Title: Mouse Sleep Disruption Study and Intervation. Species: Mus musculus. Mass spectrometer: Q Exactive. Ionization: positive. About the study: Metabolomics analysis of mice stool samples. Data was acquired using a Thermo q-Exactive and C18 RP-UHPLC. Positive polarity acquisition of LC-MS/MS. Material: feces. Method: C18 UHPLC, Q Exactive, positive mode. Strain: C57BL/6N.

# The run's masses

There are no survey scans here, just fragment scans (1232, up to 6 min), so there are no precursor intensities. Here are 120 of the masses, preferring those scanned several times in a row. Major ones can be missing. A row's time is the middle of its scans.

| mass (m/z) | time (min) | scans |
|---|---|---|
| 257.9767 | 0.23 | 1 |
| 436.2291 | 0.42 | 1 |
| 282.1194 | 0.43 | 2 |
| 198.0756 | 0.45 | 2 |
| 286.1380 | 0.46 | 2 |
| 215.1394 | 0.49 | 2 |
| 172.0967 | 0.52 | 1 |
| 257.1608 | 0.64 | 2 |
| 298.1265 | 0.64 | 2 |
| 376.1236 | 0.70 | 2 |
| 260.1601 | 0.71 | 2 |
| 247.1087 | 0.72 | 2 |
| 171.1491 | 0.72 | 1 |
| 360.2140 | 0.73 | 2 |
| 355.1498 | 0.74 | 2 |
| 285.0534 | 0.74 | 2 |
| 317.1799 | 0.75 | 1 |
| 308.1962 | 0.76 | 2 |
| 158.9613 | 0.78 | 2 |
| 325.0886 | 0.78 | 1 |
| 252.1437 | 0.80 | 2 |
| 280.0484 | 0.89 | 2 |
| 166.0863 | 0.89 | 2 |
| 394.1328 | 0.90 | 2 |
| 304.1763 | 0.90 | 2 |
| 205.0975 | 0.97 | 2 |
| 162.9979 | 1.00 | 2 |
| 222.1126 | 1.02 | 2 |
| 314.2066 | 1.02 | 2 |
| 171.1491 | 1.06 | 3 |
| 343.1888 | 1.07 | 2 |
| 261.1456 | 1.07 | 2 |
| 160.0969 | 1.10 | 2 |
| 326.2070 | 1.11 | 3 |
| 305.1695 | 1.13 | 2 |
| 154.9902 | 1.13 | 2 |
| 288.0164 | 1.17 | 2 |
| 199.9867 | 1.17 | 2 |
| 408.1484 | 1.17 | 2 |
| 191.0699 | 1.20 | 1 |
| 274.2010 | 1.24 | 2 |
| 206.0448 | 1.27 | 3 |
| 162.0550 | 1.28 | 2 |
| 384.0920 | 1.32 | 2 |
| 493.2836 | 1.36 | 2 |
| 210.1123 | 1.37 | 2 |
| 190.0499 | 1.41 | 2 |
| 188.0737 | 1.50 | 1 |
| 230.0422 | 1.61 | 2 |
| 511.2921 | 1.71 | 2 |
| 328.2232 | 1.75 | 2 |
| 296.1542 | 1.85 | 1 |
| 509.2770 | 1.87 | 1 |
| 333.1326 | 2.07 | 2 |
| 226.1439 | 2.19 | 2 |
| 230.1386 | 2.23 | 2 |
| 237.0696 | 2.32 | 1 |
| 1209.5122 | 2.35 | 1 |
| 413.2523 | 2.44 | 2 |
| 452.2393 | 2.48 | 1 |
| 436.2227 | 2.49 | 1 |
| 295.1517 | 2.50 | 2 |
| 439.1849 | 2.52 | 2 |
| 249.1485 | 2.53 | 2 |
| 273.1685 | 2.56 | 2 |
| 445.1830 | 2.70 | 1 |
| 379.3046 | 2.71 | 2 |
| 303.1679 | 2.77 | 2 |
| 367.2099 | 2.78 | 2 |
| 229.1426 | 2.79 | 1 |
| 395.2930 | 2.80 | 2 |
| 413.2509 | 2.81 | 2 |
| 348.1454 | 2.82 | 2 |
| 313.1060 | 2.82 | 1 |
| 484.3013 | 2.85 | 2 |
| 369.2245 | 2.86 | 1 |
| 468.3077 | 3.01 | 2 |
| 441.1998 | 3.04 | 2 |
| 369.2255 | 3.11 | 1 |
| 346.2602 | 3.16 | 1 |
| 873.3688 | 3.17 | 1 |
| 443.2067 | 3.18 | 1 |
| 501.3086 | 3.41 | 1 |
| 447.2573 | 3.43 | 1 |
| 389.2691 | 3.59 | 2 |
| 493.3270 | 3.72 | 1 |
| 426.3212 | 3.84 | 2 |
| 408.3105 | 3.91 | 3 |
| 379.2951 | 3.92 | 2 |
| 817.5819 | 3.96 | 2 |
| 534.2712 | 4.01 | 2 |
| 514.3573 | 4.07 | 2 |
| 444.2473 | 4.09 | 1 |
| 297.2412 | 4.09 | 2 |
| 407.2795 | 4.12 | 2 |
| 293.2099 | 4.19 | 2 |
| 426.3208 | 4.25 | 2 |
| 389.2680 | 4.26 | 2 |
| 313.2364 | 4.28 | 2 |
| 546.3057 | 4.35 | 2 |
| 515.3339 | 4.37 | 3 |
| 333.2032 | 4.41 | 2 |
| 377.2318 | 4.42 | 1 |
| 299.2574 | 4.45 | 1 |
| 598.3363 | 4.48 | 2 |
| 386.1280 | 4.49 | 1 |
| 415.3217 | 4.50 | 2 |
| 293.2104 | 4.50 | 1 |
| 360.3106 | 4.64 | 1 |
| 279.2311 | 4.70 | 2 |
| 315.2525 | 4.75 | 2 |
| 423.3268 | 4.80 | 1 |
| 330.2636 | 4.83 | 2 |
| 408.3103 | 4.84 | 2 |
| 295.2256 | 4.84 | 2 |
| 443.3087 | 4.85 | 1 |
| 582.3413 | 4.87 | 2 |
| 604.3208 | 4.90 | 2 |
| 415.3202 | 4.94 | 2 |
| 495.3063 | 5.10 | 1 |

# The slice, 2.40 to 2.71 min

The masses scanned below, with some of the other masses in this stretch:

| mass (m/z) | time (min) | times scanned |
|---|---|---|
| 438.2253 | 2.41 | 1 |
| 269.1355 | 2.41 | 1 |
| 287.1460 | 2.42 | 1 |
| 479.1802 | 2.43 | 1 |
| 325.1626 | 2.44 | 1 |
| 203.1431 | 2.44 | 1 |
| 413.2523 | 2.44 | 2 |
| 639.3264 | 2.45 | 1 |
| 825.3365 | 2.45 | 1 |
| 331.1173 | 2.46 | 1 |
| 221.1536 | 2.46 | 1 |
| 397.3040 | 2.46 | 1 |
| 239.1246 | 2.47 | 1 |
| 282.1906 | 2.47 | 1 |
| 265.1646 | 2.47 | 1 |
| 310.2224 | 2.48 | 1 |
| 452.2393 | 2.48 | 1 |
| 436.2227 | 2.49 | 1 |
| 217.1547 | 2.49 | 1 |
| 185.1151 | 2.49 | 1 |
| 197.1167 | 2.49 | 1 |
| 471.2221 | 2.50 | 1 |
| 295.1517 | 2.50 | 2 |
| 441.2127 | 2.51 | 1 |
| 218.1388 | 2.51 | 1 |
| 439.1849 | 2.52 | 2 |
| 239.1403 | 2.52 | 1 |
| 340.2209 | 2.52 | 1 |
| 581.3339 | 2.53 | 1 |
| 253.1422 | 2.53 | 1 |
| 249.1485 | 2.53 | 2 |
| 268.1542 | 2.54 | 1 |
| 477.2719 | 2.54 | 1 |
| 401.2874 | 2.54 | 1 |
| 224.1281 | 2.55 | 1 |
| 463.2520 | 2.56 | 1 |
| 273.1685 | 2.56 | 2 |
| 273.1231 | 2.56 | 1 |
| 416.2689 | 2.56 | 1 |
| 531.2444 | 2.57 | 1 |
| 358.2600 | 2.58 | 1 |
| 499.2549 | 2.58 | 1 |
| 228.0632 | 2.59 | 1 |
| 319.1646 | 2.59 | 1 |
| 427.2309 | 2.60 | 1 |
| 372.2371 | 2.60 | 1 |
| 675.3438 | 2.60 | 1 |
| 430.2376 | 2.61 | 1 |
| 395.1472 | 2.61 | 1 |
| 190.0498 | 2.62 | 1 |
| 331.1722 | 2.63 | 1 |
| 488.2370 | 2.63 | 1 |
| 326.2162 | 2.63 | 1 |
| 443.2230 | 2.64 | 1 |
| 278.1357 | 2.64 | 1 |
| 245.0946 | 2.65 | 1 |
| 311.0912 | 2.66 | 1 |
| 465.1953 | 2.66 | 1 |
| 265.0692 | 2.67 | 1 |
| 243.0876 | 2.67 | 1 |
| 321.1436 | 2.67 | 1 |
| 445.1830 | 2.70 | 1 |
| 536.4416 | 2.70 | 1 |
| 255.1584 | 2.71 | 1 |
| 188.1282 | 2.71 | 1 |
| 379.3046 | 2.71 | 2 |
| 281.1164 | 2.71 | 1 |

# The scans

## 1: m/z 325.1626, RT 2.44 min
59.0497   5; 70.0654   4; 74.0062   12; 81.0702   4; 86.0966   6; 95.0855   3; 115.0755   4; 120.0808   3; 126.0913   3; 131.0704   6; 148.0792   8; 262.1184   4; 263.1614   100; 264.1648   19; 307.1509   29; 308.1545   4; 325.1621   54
Likely formula C15H26O6 ([M+Na]+, ion C15H26NaO6+). Estimated probability 0.93.
Peaks:
  m/z 325.1621 precursor
  m/z 307.1509 C15H24NaO5+ (loss of H2O)
  m/z 263.1614 C14H24NaO3+ (loss of CH2O3)
  m/z 131.0704 C6H11O3+ (loss of C9H15NaO3)
  m/z 59.0497 C3H7O+

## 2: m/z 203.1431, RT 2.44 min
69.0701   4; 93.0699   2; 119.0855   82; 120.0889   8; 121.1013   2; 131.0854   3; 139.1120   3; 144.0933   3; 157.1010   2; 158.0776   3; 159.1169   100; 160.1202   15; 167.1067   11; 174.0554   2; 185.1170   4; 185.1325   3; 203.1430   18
The ion is C14H19O+. Estimated probability 0.99.
Peaks:
  m/z 203.1430 precursor
  m/z 159.1169 C12H15+ (loss of C2H4O)
  m/z 119.0855 C9H11+ (loss of C5H8O)

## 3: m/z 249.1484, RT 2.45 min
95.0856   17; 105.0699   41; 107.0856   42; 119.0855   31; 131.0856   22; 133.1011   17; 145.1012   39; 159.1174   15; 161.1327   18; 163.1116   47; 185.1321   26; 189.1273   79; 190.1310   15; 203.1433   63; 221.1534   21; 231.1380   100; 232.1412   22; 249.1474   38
The ion is C15H21O3+. Estimated probability 1.00.
Peaks:
  m/z 249.1474 precursor
  m/z 231.1380 C15H19O2+ (loss of H2O)
  m/z 221.1534 C14H21O2+ (loss of CO)
  m/z 203.1433 C14H19O+ (loss of CH2O2)
  m/z 189.1273 C13H17O+ (loss of C2H4O2)
  m/z 185.1321 C14H17+ (loss of CH2O2 + H2O)
  m/z 163.1116 C11H15O+ (loss of C4H6O2)
  m/z 161.1327 C12H17+ (loss of C3H4O3)
  m/z 159.1174 C12H15+ (loss of C3H6O3)
  m/z 145.1012 C11H13+ (loss of C4H8O3)
  m/z 133.1011 C10H13+ (loss of C5H8O3)
  m/z 131.0856 C10H11+ (loss of C5H10O3)
  m/z 119.0855 C9H11+ (loss of C6H10O3)
  m/z 107.0856 C8H11+ (loss of C7H10O3)
  m/z 105.0699 C8H9+ (loss of C7H12O3)
  m/z 95.0856 C7H11+ (loss of C8H10O3)

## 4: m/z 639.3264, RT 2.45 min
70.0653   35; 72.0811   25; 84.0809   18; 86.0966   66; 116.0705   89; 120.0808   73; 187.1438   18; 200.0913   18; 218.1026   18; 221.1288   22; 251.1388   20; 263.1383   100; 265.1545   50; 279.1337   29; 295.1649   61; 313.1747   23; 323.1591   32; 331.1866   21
Likely formula C30H46N4O11 ([M+H]+, ion C30H47N4O11+). Estimated probability 0.95. Class: Carboxylic acids and derivatives.
Peaks:
  m/z 331.1866 C15H27N2O6+
  m/z 323.1591 C16H23N2O5+
  m/z 313.1747 C15H25N2O5+
  m/z 295.1649 C15H23N2O4+
  m/z 279.1337 C14H19N2O4+
  m/z 265.1545 C14H21N2O3+
  m/z 263.1383 C14H19N2O3+
  m/z 251.1388 C13H19N2O3+
  m/z 221.1288 C12H17N2O2+
  m/z 218.1026 C9H16NO5+
  m/z 200.0913 C9H14NO4+
  m/z 187.1438 C9H19N2O2+
  m/z 120.0808 C8H10N+
  m/z 116.0705 C5H10NO2+
  m/z 86.0966 C5H12N+
  m/z 84.0809 C5H10N+
  m/z 72.0811 C4H10N+
  m/z 70.0653 C4H8N+
Candidates for C30H46N4O11 [M+H]+, with the chance of each:
  CC(C)CC(NC(=O)C(NCC(=O)C(O)C(O)C(O)CO)C(C)O)C(=O)NC(Cc1ccccc1)C(=O)N1CCCC1C(=O)O (in silico): 18%
  other: 82%

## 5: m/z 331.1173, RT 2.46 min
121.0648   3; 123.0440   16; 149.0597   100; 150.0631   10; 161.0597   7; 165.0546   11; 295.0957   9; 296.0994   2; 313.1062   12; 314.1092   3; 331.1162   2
Likely formula C18H18O6 ([M+H]+, ion C18H19O6+). Estimated probability 0.99. Class: Furanoid lignans.
Peaks:
  m/z 331.1162 precursor
  m/z 313.1062 C18H17O5+ (loss of H2O)
  m/z 295.0957 C18H15O4+ (loss of 2 H2O)
  m/z 165.0546 C9H9O3+ (loss of C9H10O3)
  m/z 161.0597 C10H9O2+ (loss of C8H10O4)
  m/z 149.0597 C9H9O2+ (loss of C9H10O4)
  m/z 123.0440 C7H7O2+
Candidates for C18H18O6 [M+H]+, with the chance of each:
  3,4-bis[(3,4-dihydroxyphenyl)methyl]oxolan-2-one, O=C1OCC(Cc2ccc(O)c(O)c2)C1Cc1ccc(O)c(O)c1: 13%
  O=C1OCC(Cc2cc(O)cc(O)c2)C1Cc1cc(O)cc(O)c1 (in silico): 6%
  other: 81%

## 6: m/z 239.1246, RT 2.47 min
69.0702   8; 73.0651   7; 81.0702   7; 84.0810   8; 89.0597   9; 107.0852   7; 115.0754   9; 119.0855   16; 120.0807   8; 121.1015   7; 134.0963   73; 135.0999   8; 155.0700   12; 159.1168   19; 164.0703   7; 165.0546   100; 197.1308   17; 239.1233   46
Tentative composition C11H20NaO4+. The call may need more than this one scan. Much of the strong signal is not assigned to this ion.

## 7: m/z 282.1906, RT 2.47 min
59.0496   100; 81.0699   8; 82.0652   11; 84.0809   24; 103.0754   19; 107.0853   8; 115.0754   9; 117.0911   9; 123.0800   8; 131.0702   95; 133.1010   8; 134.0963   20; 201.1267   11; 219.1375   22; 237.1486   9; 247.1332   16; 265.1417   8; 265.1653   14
The ion is C12H28NO6+. Another ion of the same compound would help confirm this. Estimated probability 0.94.
Peaks:
  m/z 265.1653 C12H25O6+ (loss of NH3)
  m/z 133.1010 C10H13+
  m/z 131.0702 C6H11O3+
  m/z 123.0800 C8H11O+
  m/z 117.0911 C6H13O2+ (loss of C6H15NO4)
  m/z 115.0754 C6H11O2+
  m/z 107.0853 C8H11+
  m/z 103.0754 C5H11O2+ (loss of C7H17NO4)
  m/z 81.0699 C6H9+
  m/z 59.0496 C3H7O+

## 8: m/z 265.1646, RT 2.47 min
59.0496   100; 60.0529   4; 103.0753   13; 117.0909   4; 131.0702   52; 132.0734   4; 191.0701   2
Likely formula C12H24O6 ([M+H]+, ion C12H25O6+). Estimated probability 0.99.
Peaks:
  m/z 131.0702 C6H11O3+ (loss of C6H14O3)
  m/z 103.0753 C5H11O2+ (loss of C7H14O4)
  m/z 59.0496 C3H7O+
Candidates for C12H24O6 [M+H]+, with the chance of each:
  CC(O)COC(C)COC(C)COC(C)C(=O)O (in silico): 16%
  2-[2-(2-hydroxypropoxy)propoxy]propyl 2-hydroxypropanoate, CC(O)COC(C)COC(C)COC(=O)C(C)O: 11%
  CC(CO)OCC(C)OCC(C)OCC(O)C=O: 3%
  other: 70%

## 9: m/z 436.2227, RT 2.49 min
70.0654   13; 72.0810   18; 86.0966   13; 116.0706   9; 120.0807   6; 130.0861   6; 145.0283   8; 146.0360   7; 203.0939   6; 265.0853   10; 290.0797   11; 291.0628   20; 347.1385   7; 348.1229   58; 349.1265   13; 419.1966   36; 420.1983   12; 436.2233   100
Likely formula C25H29N3O4 ([M+H]+, ion C25H30N3O4+). Estimated probability 0.89.
Peaks:
  m/z 436.2233 precursor
  m/z 419.1966 C25H27N2O4+ (loss of NH3)
  m/z 348.1229 C21H18NO4+ (loss of C4H12N2)
  m/z 347.1385 C21H19N2O3+ (loss of C4H11NO)
  m/z 291.0628 C16H9N3O3+•
  m/z 290.0797 C18H12NO3+ (loss of C7H18N2O)
  m/z 265.0853 C17H13O3+ (loss of C8H17N3O)
  m/z 203.0939 C12H13NO2+•
  m/z 146.0360 C9H6O2+•
  m/z 145.0283 C9H5O2+
  m/z 130.0861 C6H12NO2+
  m/z 120.0807 C8H10N+
  m/z 116.0706 C5H10NO2+
  m/z 86.0966 C5H12N+
  m/z 72.0810 C4H10N+
  m/z 70.0654 C4H8N+
Candidates for C25H29N3O4 [M+H]+, with the chance of each:
  Cadabicine, O=C1C=Cc2ccc(O)c(c2)Oc2ccc(cc2)C=CC(=O)NCCCNCCCCN1: 22%
  O=C1C=Cc2ccc(cc2)Oc2cc(ccc2O)C=CC(=O)NCCCNCCCCN1 (in silico): 6%
  other: 72%

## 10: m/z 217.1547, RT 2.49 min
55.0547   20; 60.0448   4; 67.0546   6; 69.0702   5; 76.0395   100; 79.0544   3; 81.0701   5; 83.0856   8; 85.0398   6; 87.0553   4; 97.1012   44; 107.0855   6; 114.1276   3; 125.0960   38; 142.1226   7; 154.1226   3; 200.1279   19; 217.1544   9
The ion is C10H21N2O3+. Estimated probability 0.97. Class: Carboxylic acids and derivatives.
Peaks:
  m/z 217.1544 precursor
  m/z 200.1279 C10H18NO3+ (loss of NH3)
  m/z 142.1226 C8H16NO+ (loss of C2H5NO2)
  m/z 125.0960 C8H13O+ (loss of C2H8N2O2)
  m/z 107.0855 C8H11+
  m/z 97.1012 C7H13+ (loss of C3H8N2O3)
  m/z 85.0398 C3H5N2O+ (loss of C7H16O2)
  m/z 83.0856 C6H11+ (loss of C4H10N2O3)
  m/z 81.0701 C6H9+ (loss of C4H12N2O3)
  m/z 76.0395 C2H6NO2+ (loss of C8H15NO)
  m/z 69.0702 C5H9+ (loss of C5H12N2O3)
  m/z 67.0546 C5H7+ (loss of C5H14N2O3)
  m/z 60.0448 C2H6NO+ (loss of C8H15NO2)
  m/z 55.0547 C4H7+ (loss of C6H14N2O3)

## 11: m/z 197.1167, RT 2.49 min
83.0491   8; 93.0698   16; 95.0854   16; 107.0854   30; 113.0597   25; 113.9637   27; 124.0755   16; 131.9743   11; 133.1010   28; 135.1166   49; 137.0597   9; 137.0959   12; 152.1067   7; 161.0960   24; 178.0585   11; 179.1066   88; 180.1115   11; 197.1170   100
Formula C11H16O3, ion [M+H]+. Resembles Loliolide (O1C(=O)C=C2C(C)(C)CC(O)CC12C) but not peak for peak; possibly an isomer. Belongs to Benzofurans.
Peaks:
  m/z 197.1170 precursor
  m/z 179.1066 C11H15O2+ (loss of H2O)
  m/z 161.0960 C11H13O+ (loss of 2 H2O)
  m/z 137.0959 C9H13O+ (loss of C2H4O2)
  m/z 137.0597 C8H9O2+ (loss of C3H8O)
  m/z 135.1166 C10H15+ (loss of CH2O3)
  m/z 133.1010 C10H13+ (loss of CH2O2 + H2O)
  m/z 113.0597 C6H9O2+ (loss of C5H8O)
  m/z 107.0854 C8H11+ (loss of C3H6O3)
  m/z 95.0854 C7H11+ (loss of C4H6O3)
  m/z 93.0698 C7H9+ (loss of C4H8O3)
  m/z 83.0491 C5H7O+ (loss of C6H10O2)

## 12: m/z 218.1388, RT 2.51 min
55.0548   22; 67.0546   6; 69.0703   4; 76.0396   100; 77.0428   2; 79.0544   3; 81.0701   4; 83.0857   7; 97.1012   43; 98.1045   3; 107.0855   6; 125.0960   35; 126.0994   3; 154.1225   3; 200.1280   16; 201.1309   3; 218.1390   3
The ion is C10H20NO4+. Estimated probability 1.00. Class: Carboxylic acids and derivatives.
Peaks:
  m/z 218.1390 precursor
  m/z 200.1280 C10H18NO3+ (loss of H2O)
  m/z 125.0960 C8H13O+ (loss of C2H7NO3)
  m/z 107.0855 C8H11+
  m/z 97.1012 C7H13+ (loss of C3H7NO4)
  m/z 83.0857 C6H11+ (loss of C4H9NO4)
  m/z 76.0396 C2H6NO2+ (loss of C8H14O2)
  m/z 67.0546 C5H7+ (loss of C5H13NO4)
  m/z 55.0548 C4H7+ (loss of C6H13NO4)

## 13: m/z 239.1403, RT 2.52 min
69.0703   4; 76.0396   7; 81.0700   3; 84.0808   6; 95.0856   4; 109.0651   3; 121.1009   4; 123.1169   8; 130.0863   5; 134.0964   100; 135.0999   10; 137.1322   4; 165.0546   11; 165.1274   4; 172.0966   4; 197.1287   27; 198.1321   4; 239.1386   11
Likely formula C12H18N2O3 ([M+H]+, ion C12H19N2O3+). Estimated probability 0.94. Class: Carboxylic acids and derivatives.
Peaks:
  m/z 239.1386 precursor
  m/z 197.1287 C10H17N2O2+ (loss of C2H2O)
  m/z 172.0966 C8H14NO3+ (loss of C4H5N)
  m/z 165.0546 C9H9O3+ (loss of C3H10N2)
  m/z 137.1322 C10H17+ (loss of C2H2N2O3)
  m/z 134.0964 C9H12N+ (loss of C3H7NO3)
  m/z 130.0863 C6H12NO2+ (loss of C6H7NO)
  m/z 123.1169 C9H15+ (loss of C3H4N2O3)
  m/z 84.0808 C5H10N+ (loss of C7H9NO3)
  m/z 76.0396 C2H6NO2+ (loss of C10H13NO)
  m/z 69.0703 C5H9+ (loss of C7H10N2O3)
Candidates for C12H18N2O3 [M+H]+, with the chance of each:
  CC(=O)NC(CCCCn1cccc1)C(=O)O (in silico): 20%
  other: 80%

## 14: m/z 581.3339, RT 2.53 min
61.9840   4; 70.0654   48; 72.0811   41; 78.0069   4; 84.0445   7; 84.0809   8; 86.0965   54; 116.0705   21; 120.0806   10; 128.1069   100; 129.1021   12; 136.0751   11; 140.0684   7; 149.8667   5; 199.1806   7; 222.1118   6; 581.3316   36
Tentative formulas, best first: C30H50N2O7P+ 0.15. Low-mass fragments fit 120.0806 C8H10N+, 116.0705 C5H10NO2+, 86.0965 C5H12N+, 84.0809 C5H10N+, 84.0445 C4H6NO+, 72.0811 C4H10N+, 70.0654 C4H8N+.

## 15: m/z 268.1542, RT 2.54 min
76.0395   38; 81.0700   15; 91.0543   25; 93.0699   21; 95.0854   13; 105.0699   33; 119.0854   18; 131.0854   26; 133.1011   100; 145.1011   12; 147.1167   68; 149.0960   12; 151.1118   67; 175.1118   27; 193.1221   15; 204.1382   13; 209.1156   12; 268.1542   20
Likely formula C14H21NO4 ([M+H]+, ion C14H22NO4+). Estimated probability 0.88. Class: Carboxylic acids and derivatives.
Peaks:
  m/z 268.1542 precursor
  m/z 204.1382 C13H18NO+ (loss of CH2O2 + H2O)
  m/z 193.1221 C12H17O2+ (loss of C2H5NO2)
  m/z 175.1118 C12H15O+ (loss of C2H7NO3)
  m/z 151.1118 C10H15O+ (loss of C4H7NO3)
  m/z 149.0960 C10H13O+ (loss of C4H9NO3)
  m/z 147.1167 C11H15+ (loss of C3H7NO4)
  m/z 145.1011 C11H13+ (loss of C3H9NO4)
  m/z 133.1011 C10H13+ (loss of C4H9NO4)
  m/z 131.0854 C10H11+ (loss of C4H11NO4)
  m/z 119.0854 C9H11+ (loss of C5H11NO4)
  m/z 105.0699 C8H9+ (loss of C6H13NO4)
  m/z 95.0854 C7H11+ (loss of C7H11NO4)
  m/z 93.0699 C7H9+ (loss of C7H13NO4)
  m/z 91.0543 C7H7+ (loss of C7H15NO4)
  m/z 81.0700 C6H9+ (loss of C8H13NO4)
  m/z 76.0395 C2H6NO2+ (loss of C12H16O2)
Candidates for C14H21NO4 [M+H]+, with the chance of each:
  CCC=CCC1C(=O)CCC1CC(=O)NCC(=O)O (in silico): 20%
  other: 80%

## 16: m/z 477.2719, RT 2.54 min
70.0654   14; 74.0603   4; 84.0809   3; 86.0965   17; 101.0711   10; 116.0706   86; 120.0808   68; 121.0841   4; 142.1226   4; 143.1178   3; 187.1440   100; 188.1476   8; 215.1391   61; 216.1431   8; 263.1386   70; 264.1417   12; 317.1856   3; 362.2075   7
Likely formula C24H36N4O6 ([M+H]+, ion C24H37N4O6+). Estimated probability 0.97. Class: Polypeptides.
Peaks:
  m/z 362.2075 C19H28N3O4+ (loss of C5H9NO2)
  m/z 263.1386 C14H19N2O3+
  m/z 215.1391 C10H19N2O3+
  m/z 187.1440 C9H19N2O2+
  m/z 142.1226 C8H16NO+
  m/z 120.0808 C8H10N+
  m/z 116.0706 C5H10NO2+
  m/z 101.0711 C4H9N2O+
  m/z 86.0965 C5H12N+
  m/z 70.0654 C4H8N+
Candidates for C24H36N4O6 [M+H]+, with the chance of each:
  CCC(C)C(NC(=O)C(N)C(C)O)C(=O)NC(Cc1ccccc1)C(=O)N1CCCC1C(=O)O (in silico): 13%
  CC(C)CC(NC(=O)C(N)C(C)O)C(=O)NC(Cc1ccccc1)C(=O)N1CCCC1C(=O)O (in silico): 8%
  other: 79%

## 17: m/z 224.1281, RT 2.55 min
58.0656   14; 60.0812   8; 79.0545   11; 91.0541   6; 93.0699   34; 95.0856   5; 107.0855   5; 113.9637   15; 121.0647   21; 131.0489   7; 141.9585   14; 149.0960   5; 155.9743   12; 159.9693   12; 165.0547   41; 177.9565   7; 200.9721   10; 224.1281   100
The ion is C12H18NO3+. Estimated probability 1.00.
Peaks:
  m/z 224.1281 precursor
  m/z 165.0547 C9H9O3+ (loss of C3H9N)
  m/z 149.0960 C10H13O+ (loss of C2H5NO2)
  m/z 131.0489 C9H7O+
  m/z 121.0647 C8H9O+ (loss of C4H9NO2)
  m/z 107.0855 C8H11+ (loss of C4H7NO3)
  m/z 95.0856 C7H11+ (loss of C5H7NO3)
  m/z 93.0699 C7H9+ (loss of C5H9NO3)
  m/z 91.0541 C7H7+ (loss of C5H11NO3)
  m/z 79.0545 C6H7+ (loss of C6H11NO3)
  m/z 60.0812 C3H10N+ (loss of C9H8O3)
  m/z 58.0656 C3H8N+ (loss of C9H10O3)

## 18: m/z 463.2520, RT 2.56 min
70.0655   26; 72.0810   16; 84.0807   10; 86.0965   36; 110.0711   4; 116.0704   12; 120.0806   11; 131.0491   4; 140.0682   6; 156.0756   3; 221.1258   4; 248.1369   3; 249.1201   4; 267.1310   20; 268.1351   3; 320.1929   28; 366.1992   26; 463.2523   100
Likely formula C23H34N4O6 ([M+H]+, ion C23H35N4O6+). A better scan would help confirm this. Estimated probability 0.83.
Peaks:
  m/z 463.2523 precursor
  m/z 267.1310 C8H19N4O6+ (loss of C15H16)
  m/z 249.1201 C8H17N4O5+
  m/z 131.0491 C9H7O+
  m/z 120.0806 C8H10N+
  m/z 116.0704 C5H10NO2+
  m/z 110.0711 C5H8N3+
  m/z 86.0965 C5H12N+
  m/z 84.0807 C5H10N+
  m/z 72.0810 C4H10N+
  m/z 70.0655 C4H8N+

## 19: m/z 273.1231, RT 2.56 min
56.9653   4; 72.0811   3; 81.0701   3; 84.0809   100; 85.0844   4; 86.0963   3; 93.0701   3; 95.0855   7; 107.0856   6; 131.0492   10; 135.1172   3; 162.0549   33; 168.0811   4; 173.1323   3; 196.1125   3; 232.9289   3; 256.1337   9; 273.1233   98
Tentative composition C15H17N2O3+. Estimated probability 0.64.
Peaks:
  m/z 273.1233 precursor
  m/z 162.0549 C9H8NO2+ (loss of C6H9NO)
  m/z 131.0492 C9H7O+ (loss of C6H10N2O2)
  m/z 107.0856 C8H11+ (loss of C7H6N2O3)
  m/z 95.0855 C7H11+ (loss of C8H6N2O3)
  m/z 84.0809 C5H10N+ (loss of C10H7NO3)
Candidates for C15H16N2O3 [M+H]+, with the chance of each:
  N-(2-oxochromen-6-yl)piperidine-2-carboxamide, O=C(Nc1ccc2oc(=O)ccc2c1)C1CCCCN1: 7%
  1-oxo-2-[(3S)-2-oxoazepan-3-yl]-3H-isoindole-4-carbaldehyde, O=Cc1cccc2c1CN(C1CCCCNC1=O)C2=O: 4%
  4-methyl-2-[(3S)-2-oxoazepan-3-yl]isoindole-1,3-dione, Cc1cccc2c1C(=O)N(C1CCCCNC1=O)C2=O: 3%
  other: 86%

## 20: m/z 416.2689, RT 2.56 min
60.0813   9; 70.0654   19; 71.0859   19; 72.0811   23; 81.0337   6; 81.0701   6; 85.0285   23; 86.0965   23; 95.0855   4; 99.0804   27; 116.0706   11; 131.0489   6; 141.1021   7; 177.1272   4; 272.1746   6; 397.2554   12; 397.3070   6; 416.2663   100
Low-mass fragments fit 116.0706 C5H10NO2+, 95.0855 C7H11+, 86.0965 C5H12N+, 85.0285 C4H5O2+, 81.0701 C6H9+, 81.0337 C5H5O+, 72.0811 C4H10N+, 71.0859 C5H11+, 70.0654 C4H8N+, 60.0813 C3H10N+.

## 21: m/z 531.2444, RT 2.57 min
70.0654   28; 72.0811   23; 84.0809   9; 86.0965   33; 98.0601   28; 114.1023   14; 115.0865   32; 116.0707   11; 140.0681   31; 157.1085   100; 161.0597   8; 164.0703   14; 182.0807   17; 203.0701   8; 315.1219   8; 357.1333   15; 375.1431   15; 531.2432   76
Tentative composition C26H35N4O8+. Estimated probability 0.50.
Peaks:
  m/z 531.2432 precursor
  m/z 375.1431 C20H23O7+ (loss of C6H12N4O)
  m/z 357.1333 C20H21O6+ (loss of C6H14N4O2)
  m/z 315.1219 C18H19O5+
  m/z 203.0701 C12H11O3+
  m/z 182.0807 C9H12NO3+
  m/z 164.0703 C9H10NO2+
  m/z 161.0597 C10H9O2+
  m/z 157.1085 C6H13N4O+
  m/z 116.0707 C5H10NO2+
  m/z 115.0865 C5H11N2O+
  m/z 114.1023 C5H12N3+
  m/z 98.0601 C5H8NO+
  m/z 86.0965 C5H12N+
  m/z 84.0809 C5H10N+
  m/z 72.0811 C4H10N+
  m/z 70.0654 C4H8N+

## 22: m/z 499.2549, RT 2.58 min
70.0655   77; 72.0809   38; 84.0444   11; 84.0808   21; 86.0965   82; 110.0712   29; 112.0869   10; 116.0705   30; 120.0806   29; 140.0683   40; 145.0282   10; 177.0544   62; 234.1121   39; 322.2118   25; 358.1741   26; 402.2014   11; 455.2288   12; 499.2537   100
Appears at about the same time as scan 16, and together they fit one molecule, C24H36N4O6, as [M+H]+ there and [M+Na]+ here. The ion is then C24H36N4NaO6+.
Peaks:
  m/z 499.2537 precursor
  m/z 234.1121 C13H16NO3+
  m/z 177.0544 C10H9O3+
  m/z 145.0282 C9H5O2+
  m/z 140.0683 C5H11NNaO2+
  m/z 120.0806 C8H10N+
  m/z 116.0705 C5H10NO2+
  m/z 112.0869 C5H10N3+
  m/z 110.0712 C5H8N3+
  m/z 86.0965 C5H12N+
  m/z 84.0808 C5H10N+
  m/z 84.0444 C4H6NO+
  m/z 72.0809 C4H10N+
  m/z 70.0655 C4H8N+
Candidates for C24H36N4O6 [M+Na]+, with the chance of each:
  CCC(C)C(N)C(=O)NC(C(=O)NC(Cc1ccccc1)C(=O)N1CCCC1C(=O)O)C(C)O (in silico): 7%
  CCC(C)C(NC(=O)C(N)C(C)O)C(=O)NC(Cc1ccccc1)C(=O)N1CCCC1C(=O)O (in silico): 3%
  other: 90%

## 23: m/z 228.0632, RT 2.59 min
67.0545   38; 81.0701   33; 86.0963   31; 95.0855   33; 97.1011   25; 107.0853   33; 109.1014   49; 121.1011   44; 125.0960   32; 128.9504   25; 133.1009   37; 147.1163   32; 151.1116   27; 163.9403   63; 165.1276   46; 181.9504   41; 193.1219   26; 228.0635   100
Likely iron adduct ion: FeC4H18N3O4+. A better scan would help confirm this. Estimated probability 0.75.

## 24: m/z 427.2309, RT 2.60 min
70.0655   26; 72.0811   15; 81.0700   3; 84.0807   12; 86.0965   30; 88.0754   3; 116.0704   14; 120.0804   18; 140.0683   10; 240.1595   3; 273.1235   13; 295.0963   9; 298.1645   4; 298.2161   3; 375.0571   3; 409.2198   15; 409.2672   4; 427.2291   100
Tentative formulas, best first: C21H32N4NaO4+ 0.12. Neutral losses: H2O to 409.2198. Low-mass fragments fit 120.0804 C8H10N+, 116.0704 C5H10NO2+, 88.0754 C4H10NO+, 86.0965 C5H12N+, 84.0807 C5H10N+, 81.0700 C6H9+, 72.0811 C4H10N+, 70.0655 C4H8N+.

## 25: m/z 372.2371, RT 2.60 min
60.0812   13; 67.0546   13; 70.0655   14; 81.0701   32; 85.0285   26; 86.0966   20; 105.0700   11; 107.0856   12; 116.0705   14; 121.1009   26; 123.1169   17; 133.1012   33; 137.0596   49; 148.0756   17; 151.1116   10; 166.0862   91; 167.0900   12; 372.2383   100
Likely formula C19H33NO6 ([M+H]+, ion C19H34NO6+). Estimated probability 0.80. Class: Fatty Acyls.
Peaks:
  m/z 372.2383 precursor
  m/z 166.0862 C9H12NO2+
  m/z 151.1116 C10H15O+
  m/z 148.0756 C9H10NO+
  m/z 137.0596 C8H9O2+
  m/z 133.1012 C10H13+
  m/z 123.1169 C9H15+
  m/z 121.1009 C9H13+
  m/z 116.0705 C5H10NO2+
  m/z 107.0856 C8H11+
  m/z 105.0700 C8H9+
  m/z 86.0966 C5H12N+
  m/z 85.0285 C4H5O2+
  m/z 81.0701 C6H9+
  m/z 70.0655 C4H8N+
  m/z 67.0546 C5H7+
  m/z 60.0812 C3H10N+

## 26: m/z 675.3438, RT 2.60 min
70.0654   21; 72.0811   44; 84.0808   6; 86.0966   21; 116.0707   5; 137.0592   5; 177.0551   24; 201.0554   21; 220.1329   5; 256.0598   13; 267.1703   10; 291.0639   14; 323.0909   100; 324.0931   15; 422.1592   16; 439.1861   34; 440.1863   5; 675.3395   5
Low-mass fragments fit 86.0966 C5H12N+, 84.0808 C5H10N+, 72.0811 C4H10N+, 70.0654 C4H8N+.

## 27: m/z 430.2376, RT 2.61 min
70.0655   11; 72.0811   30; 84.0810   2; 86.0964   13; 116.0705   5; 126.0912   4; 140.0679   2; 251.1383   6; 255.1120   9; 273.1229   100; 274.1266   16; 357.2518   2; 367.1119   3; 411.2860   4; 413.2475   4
Low-mass fragments fit 116.0705 C5H10NO2+, 86.0964 C5H12N+, 72.0811 C4H10N+, 70.0655 C4H8N+.

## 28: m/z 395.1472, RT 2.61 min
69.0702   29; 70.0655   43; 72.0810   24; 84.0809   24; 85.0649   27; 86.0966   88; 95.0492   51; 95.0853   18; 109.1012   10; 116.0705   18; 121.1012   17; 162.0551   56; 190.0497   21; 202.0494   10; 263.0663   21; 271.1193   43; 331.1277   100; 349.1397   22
Tentative formulas, best first: C15H27N2O8S+ 0.41; C19H27N2O3S2+ 0.08. Low-mass fragments fit 121.1012 C9H13+, 116.0705 C5H10NO2+, 109.1012 C8H13+, 95.0853 C7H11+, 86.0966 C5H12N+, 85.0649 C5H9O+, 84.0809 C5H10N+, 72.0810 C4H10N+, 70.0655 C4H8N+, 69.0702 C5H9+.

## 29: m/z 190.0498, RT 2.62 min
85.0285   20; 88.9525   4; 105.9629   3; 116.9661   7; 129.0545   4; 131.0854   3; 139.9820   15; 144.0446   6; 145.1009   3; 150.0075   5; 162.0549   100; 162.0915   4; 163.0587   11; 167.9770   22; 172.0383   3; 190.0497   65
[M+H]+ of C10H7NO3, probably Kynurenic acid, O=C(O)c1cc(=O)c2ccccc2[nH]1. Estimated probability 0.72. Class: Quinolines and derivatives. A better scan would help confirm this.
Peaks:
  m/z 190.0497 precursor
  m/z 162.0549 C9H8NO2+ (loss of CO)
  m/z 144.0446 C9H6NO+ (loss of CH2O2)
  m/z 85.0285 C4H5O2+ (loss of C6H3NO)
Candidates for C10H7NO3 [M+H]+, with the chance of each:
  Kynurenic acid, O=C(O)c1cc(=O)c2ccccc2[nH]1: 72%
  other: 28%

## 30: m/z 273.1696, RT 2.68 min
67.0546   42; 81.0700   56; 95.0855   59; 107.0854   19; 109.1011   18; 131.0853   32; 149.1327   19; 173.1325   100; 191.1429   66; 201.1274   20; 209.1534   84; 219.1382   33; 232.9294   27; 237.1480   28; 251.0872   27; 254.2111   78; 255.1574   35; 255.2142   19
Neutral losses: 2 H2O to 237.1480, 3 H2O to 219.1382, CH2O2 + H2O to 209.1534. Low-mass fragments fit 149.1327 C11H17+, 109.1011 C8H13+, 107.0854 C8H11+, 95.0855 C7H11+, 81.0700 C6H9+, 67.0546 C5H7+.

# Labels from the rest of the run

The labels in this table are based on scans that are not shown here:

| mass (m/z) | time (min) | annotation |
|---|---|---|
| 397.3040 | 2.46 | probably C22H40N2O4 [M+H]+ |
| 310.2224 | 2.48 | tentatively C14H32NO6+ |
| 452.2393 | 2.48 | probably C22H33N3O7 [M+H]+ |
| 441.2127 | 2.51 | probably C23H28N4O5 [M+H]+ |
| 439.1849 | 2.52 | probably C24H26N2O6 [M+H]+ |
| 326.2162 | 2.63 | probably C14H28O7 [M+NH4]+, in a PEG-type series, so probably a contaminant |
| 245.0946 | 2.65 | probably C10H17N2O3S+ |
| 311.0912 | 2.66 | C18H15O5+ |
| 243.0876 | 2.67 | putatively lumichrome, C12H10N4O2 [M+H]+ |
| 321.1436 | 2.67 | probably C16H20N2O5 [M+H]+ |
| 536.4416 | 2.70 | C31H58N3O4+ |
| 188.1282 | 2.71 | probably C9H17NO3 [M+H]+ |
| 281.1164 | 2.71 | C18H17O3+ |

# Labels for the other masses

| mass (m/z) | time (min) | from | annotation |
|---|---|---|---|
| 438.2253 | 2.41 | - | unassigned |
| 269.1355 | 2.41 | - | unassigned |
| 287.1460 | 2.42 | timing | probably [M+Na]+ of the molecule that gives 265.1646 (C12H24O6) |
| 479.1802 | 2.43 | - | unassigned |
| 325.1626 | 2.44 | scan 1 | probably C15H26O6 [M+Na]+ |
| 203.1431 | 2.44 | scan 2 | C14H19O+ |
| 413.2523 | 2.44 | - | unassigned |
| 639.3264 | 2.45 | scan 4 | probably C30H46N4O11 [M+H]+ |
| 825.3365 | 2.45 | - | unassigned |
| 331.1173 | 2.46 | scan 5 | probably C18H18O6 [M+H]+ |
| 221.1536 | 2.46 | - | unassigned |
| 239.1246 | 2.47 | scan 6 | tentatively C11H20NaO4+ (the spectrum may be mixed) |
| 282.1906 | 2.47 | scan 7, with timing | probably [M+NH4]+ of the molecule that gives 265.1646 (C12H24O6) |
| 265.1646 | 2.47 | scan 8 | probably C12H24O6 [M+H]+ |
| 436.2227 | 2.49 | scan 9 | probably C25H29N3O4 [M+H]+ |
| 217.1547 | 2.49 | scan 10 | C10H21N2O3+ |
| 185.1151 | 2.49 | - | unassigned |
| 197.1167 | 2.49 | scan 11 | tentatively Loliolide or an isomer, C11H16O3 [M+H]+ |
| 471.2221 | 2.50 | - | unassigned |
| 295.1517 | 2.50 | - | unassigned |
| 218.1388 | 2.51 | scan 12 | C10H20NO4+ |
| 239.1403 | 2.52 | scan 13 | probably C12H18N2O3 [M+H]+ |
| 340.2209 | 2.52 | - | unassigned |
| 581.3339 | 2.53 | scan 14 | unassigned |
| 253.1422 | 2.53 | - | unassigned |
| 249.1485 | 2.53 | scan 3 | C15H21O3+ |
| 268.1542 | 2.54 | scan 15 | probably C14H21NO4 [M+H]+ |
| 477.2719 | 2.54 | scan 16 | probably C24H36N4O6 [M+H]+ |
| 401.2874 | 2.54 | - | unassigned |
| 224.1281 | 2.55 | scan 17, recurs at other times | C12H18NO3+ (perhaps background, or a peak's tail) |
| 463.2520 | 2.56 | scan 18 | probably C23H34N4O6 [M+H]+ |
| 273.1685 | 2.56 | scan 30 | unassigned |
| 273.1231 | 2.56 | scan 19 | tentatively C15H17N2O3+ |
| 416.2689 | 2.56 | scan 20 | unassigned |
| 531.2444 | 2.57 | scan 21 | tentatively C26H35N4O8+ |
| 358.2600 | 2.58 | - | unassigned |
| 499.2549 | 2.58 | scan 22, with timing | probably [M+Na]+ of the molecule that gives 477.2719 (C24H36N4O6) |
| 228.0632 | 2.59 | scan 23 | probably an iron adduct ion |
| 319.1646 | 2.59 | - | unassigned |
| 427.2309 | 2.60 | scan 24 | unassigned |
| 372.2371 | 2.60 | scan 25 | probably C19H33NO6 [M+H]+ |
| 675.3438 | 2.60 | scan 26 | unassigned |
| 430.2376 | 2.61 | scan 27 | unassigned |
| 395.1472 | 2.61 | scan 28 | unassigned |
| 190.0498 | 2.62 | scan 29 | likely Kynurenic acid, C10H7NO3 [M+H]+ |
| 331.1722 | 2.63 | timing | probably [M+Na]+ of the molecule that gives 326.2162 (C14H28O7), in a PEG-type series, so probably a contaminant |
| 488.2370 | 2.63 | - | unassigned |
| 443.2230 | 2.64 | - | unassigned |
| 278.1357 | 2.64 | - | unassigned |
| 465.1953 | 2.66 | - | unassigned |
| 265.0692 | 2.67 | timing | probably [M+Na]+ of the molecule that gives 243.0876 (putatively lumichrome) |
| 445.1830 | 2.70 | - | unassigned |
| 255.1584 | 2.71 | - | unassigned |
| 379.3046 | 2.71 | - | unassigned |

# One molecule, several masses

- At 2.47 min, 3 masses probably come from one molecule, C12H24O6: 265.1646 [M+H]+, 287.1460 [M+Na]+ and 282.1906 [M+NH4]+.
- At 2.54 min, 2 masses probably come from one molecule, C24H36N4O6: 477.2719 [M+H]+ and 499.2549 [M+Na]+.
- At 2.63 min, 2 masses probably come from one molecule, C14H28O7, in a PEG-type series, so probably a contaminant: 326.2162 [M+NH4]+ and 331.1722 [M+Na]+.
- At 2.67 min, 2 masses probably come from one molecule, putatively lumichrome (C12H10N4O2): 243.0876 [M+H]+ and 265.0692 [M+Na]+.